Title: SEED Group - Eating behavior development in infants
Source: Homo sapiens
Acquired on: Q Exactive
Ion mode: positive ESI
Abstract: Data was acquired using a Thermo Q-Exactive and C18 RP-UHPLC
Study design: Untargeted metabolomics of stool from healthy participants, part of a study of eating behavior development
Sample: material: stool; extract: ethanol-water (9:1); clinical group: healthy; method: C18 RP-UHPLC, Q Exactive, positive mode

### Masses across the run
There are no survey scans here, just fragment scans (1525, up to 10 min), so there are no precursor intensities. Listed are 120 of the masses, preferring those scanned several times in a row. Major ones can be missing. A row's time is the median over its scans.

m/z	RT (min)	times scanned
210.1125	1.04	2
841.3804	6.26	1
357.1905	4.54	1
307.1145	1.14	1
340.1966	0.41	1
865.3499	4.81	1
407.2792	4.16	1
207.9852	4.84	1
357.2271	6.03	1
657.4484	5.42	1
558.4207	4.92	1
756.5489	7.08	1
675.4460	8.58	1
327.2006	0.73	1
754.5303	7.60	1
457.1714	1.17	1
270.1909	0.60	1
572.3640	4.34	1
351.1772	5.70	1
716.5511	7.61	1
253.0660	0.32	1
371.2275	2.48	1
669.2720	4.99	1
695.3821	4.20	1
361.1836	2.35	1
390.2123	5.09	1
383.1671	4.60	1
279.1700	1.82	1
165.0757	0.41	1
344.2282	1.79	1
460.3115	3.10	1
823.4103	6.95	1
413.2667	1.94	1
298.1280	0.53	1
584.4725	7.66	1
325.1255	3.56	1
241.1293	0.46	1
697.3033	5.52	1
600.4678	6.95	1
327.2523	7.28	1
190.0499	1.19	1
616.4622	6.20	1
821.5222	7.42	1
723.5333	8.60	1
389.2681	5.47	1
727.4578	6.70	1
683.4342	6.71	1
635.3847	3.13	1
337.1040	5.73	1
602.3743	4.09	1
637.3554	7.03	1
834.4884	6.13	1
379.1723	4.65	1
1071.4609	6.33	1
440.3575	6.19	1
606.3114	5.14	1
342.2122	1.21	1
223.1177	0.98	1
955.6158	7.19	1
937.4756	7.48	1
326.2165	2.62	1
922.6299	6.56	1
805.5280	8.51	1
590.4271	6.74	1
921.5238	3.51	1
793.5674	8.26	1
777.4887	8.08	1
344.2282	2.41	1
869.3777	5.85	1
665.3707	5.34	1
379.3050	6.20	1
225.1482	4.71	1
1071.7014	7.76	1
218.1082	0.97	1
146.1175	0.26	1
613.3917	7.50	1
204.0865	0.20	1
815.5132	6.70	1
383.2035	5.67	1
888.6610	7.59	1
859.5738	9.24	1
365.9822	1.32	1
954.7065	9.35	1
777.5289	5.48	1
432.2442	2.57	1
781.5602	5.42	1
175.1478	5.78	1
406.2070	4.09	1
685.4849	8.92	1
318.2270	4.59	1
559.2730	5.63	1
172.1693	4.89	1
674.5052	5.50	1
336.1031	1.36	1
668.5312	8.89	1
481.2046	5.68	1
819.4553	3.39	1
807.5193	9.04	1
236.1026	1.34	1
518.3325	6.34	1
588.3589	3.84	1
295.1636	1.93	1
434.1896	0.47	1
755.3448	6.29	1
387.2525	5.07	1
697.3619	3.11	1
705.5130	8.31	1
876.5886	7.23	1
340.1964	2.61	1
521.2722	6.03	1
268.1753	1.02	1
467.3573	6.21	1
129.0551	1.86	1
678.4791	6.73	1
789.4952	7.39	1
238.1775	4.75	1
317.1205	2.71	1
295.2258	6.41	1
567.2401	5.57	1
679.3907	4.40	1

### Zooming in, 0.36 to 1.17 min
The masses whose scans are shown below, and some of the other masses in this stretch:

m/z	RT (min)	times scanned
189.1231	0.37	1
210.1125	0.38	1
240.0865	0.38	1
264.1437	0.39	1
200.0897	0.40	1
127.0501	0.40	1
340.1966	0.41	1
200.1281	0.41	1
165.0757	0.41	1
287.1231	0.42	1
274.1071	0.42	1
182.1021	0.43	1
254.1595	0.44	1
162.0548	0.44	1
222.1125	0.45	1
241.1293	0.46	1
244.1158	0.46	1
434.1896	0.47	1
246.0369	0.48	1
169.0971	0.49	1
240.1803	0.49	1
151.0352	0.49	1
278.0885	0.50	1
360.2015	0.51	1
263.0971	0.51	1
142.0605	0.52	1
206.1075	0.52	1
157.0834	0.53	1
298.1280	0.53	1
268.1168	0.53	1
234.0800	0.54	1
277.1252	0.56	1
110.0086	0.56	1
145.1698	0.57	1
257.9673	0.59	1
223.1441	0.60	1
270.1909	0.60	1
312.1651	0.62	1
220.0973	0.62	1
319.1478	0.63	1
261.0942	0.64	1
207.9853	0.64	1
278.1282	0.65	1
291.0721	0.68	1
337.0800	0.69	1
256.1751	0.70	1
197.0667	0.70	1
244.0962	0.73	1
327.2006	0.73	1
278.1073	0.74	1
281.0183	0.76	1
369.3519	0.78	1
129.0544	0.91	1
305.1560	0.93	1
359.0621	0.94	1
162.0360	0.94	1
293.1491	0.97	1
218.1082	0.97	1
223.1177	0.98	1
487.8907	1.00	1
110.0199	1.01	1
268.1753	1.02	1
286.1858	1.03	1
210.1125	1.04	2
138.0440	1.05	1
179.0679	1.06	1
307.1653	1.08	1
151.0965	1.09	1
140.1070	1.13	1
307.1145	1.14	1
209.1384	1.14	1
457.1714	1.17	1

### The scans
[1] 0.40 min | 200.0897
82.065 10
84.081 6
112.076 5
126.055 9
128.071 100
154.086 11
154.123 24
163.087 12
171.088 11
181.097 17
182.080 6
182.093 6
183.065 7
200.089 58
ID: Low-mass fragments fit 128.071 C6H10NO2+, 126.055 C6H8NO2+, 84.081 C5H10N+.

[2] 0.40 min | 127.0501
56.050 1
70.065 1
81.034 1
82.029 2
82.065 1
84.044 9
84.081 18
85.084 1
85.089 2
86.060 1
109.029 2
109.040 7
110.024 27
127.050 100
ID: [M+H]+ of C5H6N2O2, probably Thymine, Cc1cnc(O)nc1O. Confidence 0.85.
Peaks:
- 56.050 = C3H6N+
- 82.029 = C4H4NO+
- 84.044 = C4H6NO+
- 109.040 = C5H5N2O+
- 110.024 = C5H4NO2+
- 127.050 = C5H7N2O2+ precursor
Ranked candidates for C5H6N2O2 [M+H]+:
- Thymine, Cc1cnc(O)nc1O: 85%
- none of these: 15%

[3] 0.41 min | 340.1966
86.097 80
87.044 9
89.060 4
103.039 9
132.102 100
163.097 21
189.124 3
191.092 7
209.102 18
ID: Ion formula probably C14H30NO8+. Confidence 0.66.
Peaks:
- 86.097 = C5H12N+
- 87.044 = C4H7O2+
- 103.039 = C4H7O3+
- 132.102 = C6H14NO2+
- 163.097 = C7H15O4+
- 191.092 = C8H15O5+
- 209.102 = C8H17O6+

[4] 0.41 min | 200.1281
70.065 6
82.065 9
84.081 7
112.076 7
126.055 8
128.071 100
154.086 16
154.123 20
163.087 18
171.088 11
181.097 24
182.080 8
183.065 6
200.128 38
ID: C10H18NO3+; most likely C10H17NO3 as [M+H]+. No structure assigned. Confidence 0.76.
Peaks:
- 70.065 = C4H8N+
- 82.065 = C5H8N+
- 84.081 = C5H10N+
- 112.076 = C6H10NO+
- 126.055 = C6H8NO2+
- 128.071 = C6H10NO2+
- 154.086 = C8H12NO2+
- 154.123 = C9H16NO+
- 200.128 = C10H18NO3+ precursor

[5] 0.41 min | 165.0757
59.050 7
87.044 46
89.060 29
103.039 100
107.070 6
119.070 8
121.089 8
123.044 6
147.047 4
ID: Ion formula C6H13O5+; adduct and structure open. Confidence 1.00.
Peaks:
- 59.050 = C3H7O+
- 87.044 = C4H7O2+
- 89.060 = C4H9O2+
- 103.039 = C4H7O3+
- 107.070 = C4H11O3+
- 119.070 = C5H11O3+

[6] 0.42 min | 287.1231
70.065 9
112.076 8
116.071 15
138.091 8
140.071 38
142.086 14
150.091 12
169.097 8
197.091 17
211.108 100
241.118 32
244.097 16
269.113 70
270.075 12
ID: C12H19N2O6+; most likely C12H18N2O6 as [M+H]+. No structure assigned. Confidence 0.79.
Peaks:
- 70.065 = C4H8N+
- 112.076 = C6H10NO+
- 116.071 = C5H10NO2+
- 138.091 = C8H12NO+
- 140.071 = C7H10NO2+
- 142.086 = C7H12NO2+
- 150.091 = C9H12NO+
- 169.097 = C8H13N2O2+
- 197.091 = C9H13N2O3+
- 211.108 = C10H15N2O3+
- 241.118 = C11H17N2O4+
- 269.113 = C12H17N2O5+

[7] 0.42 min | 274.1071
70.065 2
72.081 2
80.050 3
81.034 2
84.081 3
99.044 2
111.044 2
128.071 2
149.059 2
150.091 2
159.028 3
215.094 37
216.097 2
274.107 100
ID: Candidate ion formulas, none certain: C15H16NO4+, score 0.80. If right, neutral C15H15NO4, [M+H]+. Under C15H16NO4+: fragments: 150.091 C9H12NO+, 149.059 C9H9O2+, 128.071 C6H10NO2+, 111.044 C6H7O2+, 99.044 C5H7O2+, 84.081 C5H10N+, 81.034 C5H5O+, 80.050 C5H6N+, 72.081 C4H10N+, 70.065 C4H8N+.

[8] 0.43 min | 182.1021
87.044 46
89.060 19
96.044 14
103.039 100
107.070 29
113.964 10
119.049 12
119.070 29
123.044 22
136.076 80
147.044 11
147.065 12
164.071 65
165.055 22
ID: C6H16NO5+; most likely C6H12O5 as [M+NH4]+. No structure assigned. Confidence 0.90.
Peaks:
- 87.044 = C4H7O2+
- 89.060 = C4H9O2+
- 103.039 = C4H7O3+
- 107.070 = C4H11O3+
- 119.070 = C5H11O3+
- 147.065 = C6H11O4+

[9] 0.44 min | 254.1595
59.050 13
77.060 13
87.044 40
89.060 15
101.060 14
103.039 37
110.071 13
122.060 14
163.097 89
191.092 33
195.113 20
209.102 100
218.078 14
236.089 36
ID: C10H24NO6+; most likely C10H20O6 as [M+NH4]+. No structure assigned. Confidence 0.74.
Peaks:
- 59.050 = C3H7O+
- 77.060 = C3H9O2+
- 87.044 = C4H7O2+
- 89.060 = C4H9O2+
- 101.060 = C5H9O2+
- 103.039 = C4H7O3+
- 163.097 = C7H15O4+
- 191.092 = C8H15O5+
- 209.102 = C8H17O6+

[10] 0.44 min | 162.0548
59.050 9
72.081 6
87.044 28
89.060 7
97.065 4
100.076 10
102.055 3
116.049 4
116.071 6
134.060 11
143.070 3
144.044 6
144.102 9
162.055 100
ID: C9H8NO2+; most likely C9H7NO2 as [M+H]+. No structure assigned.

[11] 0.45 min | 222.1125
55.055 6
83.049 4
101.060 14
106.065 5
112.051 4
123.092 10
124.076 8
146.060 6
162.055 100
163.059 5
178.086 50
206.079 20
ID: C12H16NO3+; most likely C12H15NO3 as [M+H]+. No structure assigned. Confidence 0.79.
Peaks:
- 101.060 = C5H9O2+
- 106.065 = C7H8N+
- 124.076 = C7H10NO+
- 146.060 = C9H8NO+
- 162.055 = C9H8NO2+
- 178.086 = C10H12NO2+

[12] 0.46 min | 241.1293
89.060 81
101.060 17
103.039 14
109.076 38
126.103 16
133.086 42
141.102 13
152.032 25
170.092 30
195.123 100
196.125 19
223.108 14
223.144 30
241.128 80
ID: Tentatively Anserine, Cn1cncc1CC(NC(=O)CCN)C(=O)O (C10H16N4O3, [M+H]+). Confidence 0.58.
Peaks:
- 89.060 = C4H9O2+
- 101.060 = C5H9O2+
- 103.039 = C4H7O3+
- 109.076 = C6H9N2+
- 126.103 = C6H12N3+
- 141.102 = C7H13N2O+
- 152.032 = C5H4N4O2+•
- 170.092 = C7H12N3O2+
- 195.123 = C9H15N4O+
- 241.128 = C10H17N4O3+ precursor
Ranked candidates for C10H16N4O3 [M+H]+:
- Anserine, Cn1cncc1CC(NC(=O)CCN)C(=O)O: 58%
- Balenine, Cn1cnc(CC(NC(=O)CCN)C(=O)O)c1: 12%
- none of these: 30%

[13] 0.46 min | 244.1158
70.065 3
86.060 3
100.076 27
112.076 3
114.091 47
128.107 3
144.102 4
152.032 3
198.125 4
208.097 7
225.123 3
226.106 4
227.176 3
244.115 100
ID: Low-mass fragments fit 144.102 C7H14NO2+, 128.107 C7H14NO+, 114.091 C6H12NO+, 100.076 C5H10NO+, 86.060 C4H8NO+, 70.065 C4H8N+.

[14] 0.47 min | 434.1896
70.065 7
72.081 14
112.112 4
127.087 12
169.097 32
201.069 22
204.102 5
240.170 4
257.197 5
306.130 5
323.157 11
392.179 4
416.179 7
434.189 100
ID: C17H32N5O4S2+; most likely C17H31N5O4S2 as [M+H]+. No structure assigned. Confidence 0.86.
Peaks:
- 70.065 = C4H8N+
- 72.081 = C4H10N+
- 112.112 = C7H14N+
- 127.087 = C6H11N2O+
- 169.097 = C8H13N2O2+
- 204.102 = C12H14NO2+
- 240.170 = C12H22N3O2+
- 257.197 = C12H25N4O2+
- 306.130 = C12H24N3O2S2+
- 323.157 = C12H27N4O2S2+
- 392.179 = C15H30N5O3S2+
- 416.179 = C17H30N5O3S2+
- 434.189 = C17H32N5O4S2+ precursor

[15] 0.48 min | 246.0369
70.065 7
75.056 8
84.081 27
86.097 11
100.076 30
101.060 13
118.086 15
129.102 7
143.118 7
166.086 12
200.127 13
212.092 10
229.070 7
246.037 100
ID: Ion formula C10H9NNaO5+; adduct and structure open. Another ion of the same compound would help confirm this.

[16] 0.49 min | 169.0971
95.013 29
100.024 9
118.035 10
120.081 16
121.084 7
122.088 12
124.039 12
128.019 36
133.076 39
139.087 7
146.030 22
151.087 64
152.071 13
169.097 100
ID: C8H13N2O2+; most likely C8H12N2O2 as [M+H]+. No structure assigned. Confidence 0.82.
Peaks:
- 95.013 = C5H3O2+
- 124.039 = C6H6NO2+
- 139.087 = C7H11N2O+
- 151.087 = C8H11N2O+
- 152.071 = C8H10NO2+
- 169.097 = C8H13N2O2+ precursor
Ranked candidates for C8H12N2O2 [M+H]+:
- 2-[3-(2-hydroxyethyl)pyrazin-2-yl]ethanol, OCCc1nccnc1CCO: 13%
- 2-[5-(2-hydroxyethyl)pyrazin-2-yl]ethanol, OCCc1cnc(CCO)cn1: 9%
- none of these: 78%

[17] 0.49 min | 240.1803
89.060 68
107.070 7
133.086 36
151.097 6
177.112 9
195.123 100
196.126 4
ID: [M+NH4]+ of C10H22O5, probably 3,6,9,12-Tetraoxatetradecan-1-ol, CCOCCOCCOCCOCCO. Confidence 0.73. Likely class: Organooxygen compounds.
Peaks:
- 89.060 = C4H9O2+
- 107.070 = C4H11O3+ (piece *OCCOCCO)
- 151.097 = C6H15O4+ (piece *OCCOCCOCCO)
- 177.112 = C8H17O4+
- 195.123 = C8H19O5+
Ranked candidates for C10H22O5 [M+NH4]+:
- 3,6,9,12-Tetraoxatetradecan-1-ol, CCOCCOCCOCCOCCO: 73%
- none of these: 27%

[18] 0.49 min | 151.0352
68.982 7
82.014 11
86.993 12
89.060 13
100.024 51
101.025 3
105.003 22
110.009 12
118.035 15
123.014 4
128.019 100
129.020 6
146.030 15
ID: Probably not a sample metabolite as such: magnesium adduct ion, MgC5H7N2O2+. Confidence 0.79.

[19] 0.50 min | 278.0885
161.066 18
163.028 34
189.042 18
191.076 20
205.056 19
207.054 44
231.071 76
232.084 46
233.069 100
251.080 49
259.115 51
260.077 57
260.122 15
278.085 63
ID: Mass differences fit CH2O2 to 232.084.

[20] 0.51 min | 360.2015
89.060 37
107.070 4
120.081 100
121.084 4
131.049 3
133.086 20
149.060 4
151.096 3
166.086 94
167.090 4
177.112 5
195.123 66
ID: Candidate ion formulas, none certain: C17H30NO7+, score 0.86. Under C17H30NO7+: fragment formulas: 195.123 C8H19O5+, 177.112 C8H17O4+, 166.086 C9H12NO2+, 107.070 C4H11O3+, 89.060 C4H9O2+.

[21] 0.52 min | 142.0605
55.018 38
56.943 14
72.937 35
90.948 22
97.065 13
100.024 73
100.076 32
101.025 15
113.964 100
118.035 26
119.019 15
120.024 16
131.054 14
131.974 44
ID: Low-mass fragments fit 97.065 C6H9O+, 55.018 C3H3O+.

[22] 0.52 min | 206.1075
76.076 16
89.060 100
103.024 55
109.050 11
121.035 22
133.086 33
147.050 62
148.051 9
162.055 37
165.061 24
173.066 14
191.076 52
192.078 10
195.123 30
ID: Low-mass fragments fit 76.076 C3H10NO+.

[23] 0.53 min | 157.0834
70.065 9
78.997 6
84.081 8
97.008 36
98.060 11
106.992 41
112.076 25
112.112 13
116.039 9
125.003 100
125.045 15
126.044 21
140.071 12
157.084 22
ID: Ion formula probably C6H14NaO3+. A better scan would help confirm this. Much of the strong signal is not assigned to this ion.

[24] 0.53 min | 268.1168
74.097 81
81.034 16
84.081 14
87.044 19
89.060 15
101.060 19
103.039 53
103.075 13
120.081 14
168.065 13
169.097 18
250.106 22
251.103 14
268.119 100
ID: Ion formula probably C13H18NO5+. A better scan would help confirm this. Confidence 0.74.
Peaks:
- 74.097 = C4H12N+
- 81.034 = C5H5O+
- 84.081 = C5H10N+
- 87.044 = C4H7O2+
- 89.060 = C4H9O2+
- 101.060 = C5H9O2+
- 103.039 = C4H7O3+
- 103.075 = C5H11O2+
- 120.081 = C8H10N+
- 168.065 = C8H10NO3+
- 268.119 = C13H18NO5+ precursor

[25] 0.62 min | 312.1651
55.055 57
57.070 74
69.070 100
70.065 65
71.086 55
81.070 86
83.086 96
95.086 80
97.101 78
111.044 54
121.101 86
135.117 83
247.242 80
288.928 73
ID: Ion formula probably C12H26NO8+. The call may need more than this one scan. Confidence 0.55.
Peaks:
- 55.055 = C4H7+
- 57.070 = C4H9+
- 69.070 = C5H9+
- 71.086 = C5H11+
- 81.070 = C6H9+
- 83.086 = C6H11+
- 95.086 = C7H11+
- 97.101 = C7H13+
- 111.044 = C6H7O2+
- 121.101 = C9H13+
- 135.117 = C10H15+

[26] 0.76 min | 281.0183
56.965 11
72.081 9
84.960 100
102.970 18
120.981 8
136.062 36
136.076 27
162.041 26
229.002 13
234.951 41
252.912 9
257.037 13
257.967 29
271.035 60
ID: Low-mass fragments fit 72.081 C4H10N+.

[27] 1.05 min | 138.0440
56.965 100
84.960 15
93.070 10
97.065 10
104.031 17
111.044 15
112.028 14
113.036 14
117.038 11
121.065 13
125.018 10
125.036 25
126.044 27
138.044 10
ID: No annotation.

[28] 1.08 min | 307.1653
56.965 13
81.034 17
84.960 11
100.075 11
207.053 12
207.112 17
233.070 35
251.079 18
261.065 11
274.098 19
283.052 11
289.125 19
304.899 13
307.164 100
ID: Ion formula probably C16H23N2O4+. The call may need more than this one scan.

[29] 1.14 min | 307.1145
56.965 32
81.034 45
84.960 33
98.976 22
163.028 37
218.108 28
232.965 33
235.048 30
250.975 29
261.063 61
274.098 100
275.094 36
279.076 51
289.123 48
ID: Low-mass fragments fit 81.034 C5H5O+.

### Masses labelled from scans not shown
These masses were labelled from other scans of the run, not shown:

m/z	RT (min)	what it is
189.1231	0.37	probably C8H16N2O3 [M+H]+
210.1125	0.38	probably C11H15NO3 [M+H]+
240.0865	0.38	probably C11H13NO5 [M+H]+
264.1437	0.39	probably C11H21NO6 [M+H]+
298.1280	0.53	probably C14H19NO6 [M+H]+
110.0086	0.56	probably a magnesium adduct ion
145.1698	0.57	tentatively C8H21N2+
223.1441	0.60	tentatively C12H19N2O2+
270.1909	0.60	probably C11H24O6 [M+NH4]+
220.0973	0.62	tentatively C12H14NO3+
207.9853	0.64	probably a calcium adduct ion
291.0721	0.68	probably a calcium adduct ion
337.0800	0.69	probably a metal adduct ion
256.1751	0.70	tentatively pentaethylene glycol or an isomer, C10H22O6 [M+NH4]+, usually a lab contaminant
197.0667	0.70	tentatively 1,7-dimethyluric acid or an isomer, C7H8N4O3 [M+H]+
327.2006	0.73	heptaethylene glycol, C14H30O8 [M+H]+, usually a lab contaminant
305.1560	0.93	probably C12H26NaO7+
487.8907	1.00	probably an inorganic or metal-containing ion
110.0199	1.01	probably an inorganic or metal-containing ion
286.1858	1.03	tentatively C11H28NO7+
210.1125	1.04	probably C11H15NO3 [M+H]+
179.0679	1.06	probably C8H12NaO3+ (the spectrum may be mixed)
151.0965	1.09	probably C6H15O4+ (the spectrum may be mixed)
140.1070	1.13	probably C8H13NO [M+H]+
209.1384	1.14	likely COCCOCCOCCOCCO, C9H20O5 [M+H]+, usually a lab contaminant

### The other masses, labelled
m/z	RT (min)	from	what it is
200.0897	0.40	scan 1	unknown
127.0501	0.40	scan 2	likely Thymine, C5H6N2O2 [M+H]+
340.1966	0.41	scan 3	tentatively C14H30NO8+
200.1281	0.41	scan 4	probably C10H17NO3 [M+H]+
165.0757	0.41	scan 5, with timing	probably [M+H]+ of the molecule that gives 182.1021 (C6H12O5)
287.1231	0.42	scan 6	probably C12H18N2O6 [M+H]+
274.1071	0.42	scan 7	unknown
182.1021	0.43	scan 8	probably C6H12O5 [M+NH4]+
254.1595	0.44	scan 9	probably C10H20O6 [M+NH4]+
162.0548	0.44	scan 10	probably C9H7NO2 [M+H]+
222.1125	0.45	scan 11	probably C12H15NO3 [M+H]+
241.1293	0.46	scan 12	tentatively Anserine, C10H16N4O3 [M+H]+
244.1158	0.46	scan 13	unknown
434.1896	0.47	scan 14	probably C17H31N5O4S2 [M+H]+
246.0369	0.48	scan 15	probably C10H9NNaO5+
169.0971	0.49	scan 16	probably C8H12N2O2 [M+H]+
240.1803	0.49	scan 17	likely 3,6,9,12-Tetraoxatetradecan-1-ol, C10H22O5 [M+NH4]+, usually a lab contaminant
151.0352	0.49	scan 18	probably a magnesium adduct ion
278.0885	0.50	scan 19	unknown
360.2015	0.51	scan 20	unknown
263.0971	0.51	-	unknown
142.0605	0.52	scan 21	unknown
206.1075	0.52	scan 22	unknown
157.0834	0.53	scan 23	tentatively C6H14NaO3+ (the spectrum may be mixed)
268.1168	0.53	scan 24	tentatively C13H18NO5+
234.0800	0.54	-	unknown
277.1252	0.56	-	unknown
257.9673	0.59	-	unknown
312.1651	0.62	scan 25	tentatively C12H26NO8+
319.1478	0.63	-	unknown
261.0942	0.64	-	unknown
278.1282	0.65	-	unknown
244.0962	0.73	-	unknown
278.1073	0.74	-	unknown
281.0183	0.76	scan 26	unknown
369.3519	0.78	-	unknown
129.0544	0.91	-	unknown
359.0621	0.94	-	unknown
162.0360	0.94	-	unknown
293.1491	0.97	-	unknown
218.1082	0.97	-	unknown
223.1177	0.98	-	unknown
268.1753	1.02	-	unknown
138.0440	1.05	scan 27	unknown
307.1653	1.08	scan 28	tentatively C16H23N2O4+
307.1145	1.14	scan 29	unknown
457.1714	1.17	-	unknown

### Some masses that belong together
- At 0.43 min, 2 masses probably come from one molecule, C6H12O5: 182.1021 [M+NH4]+ and 165.0757 [M+H]+.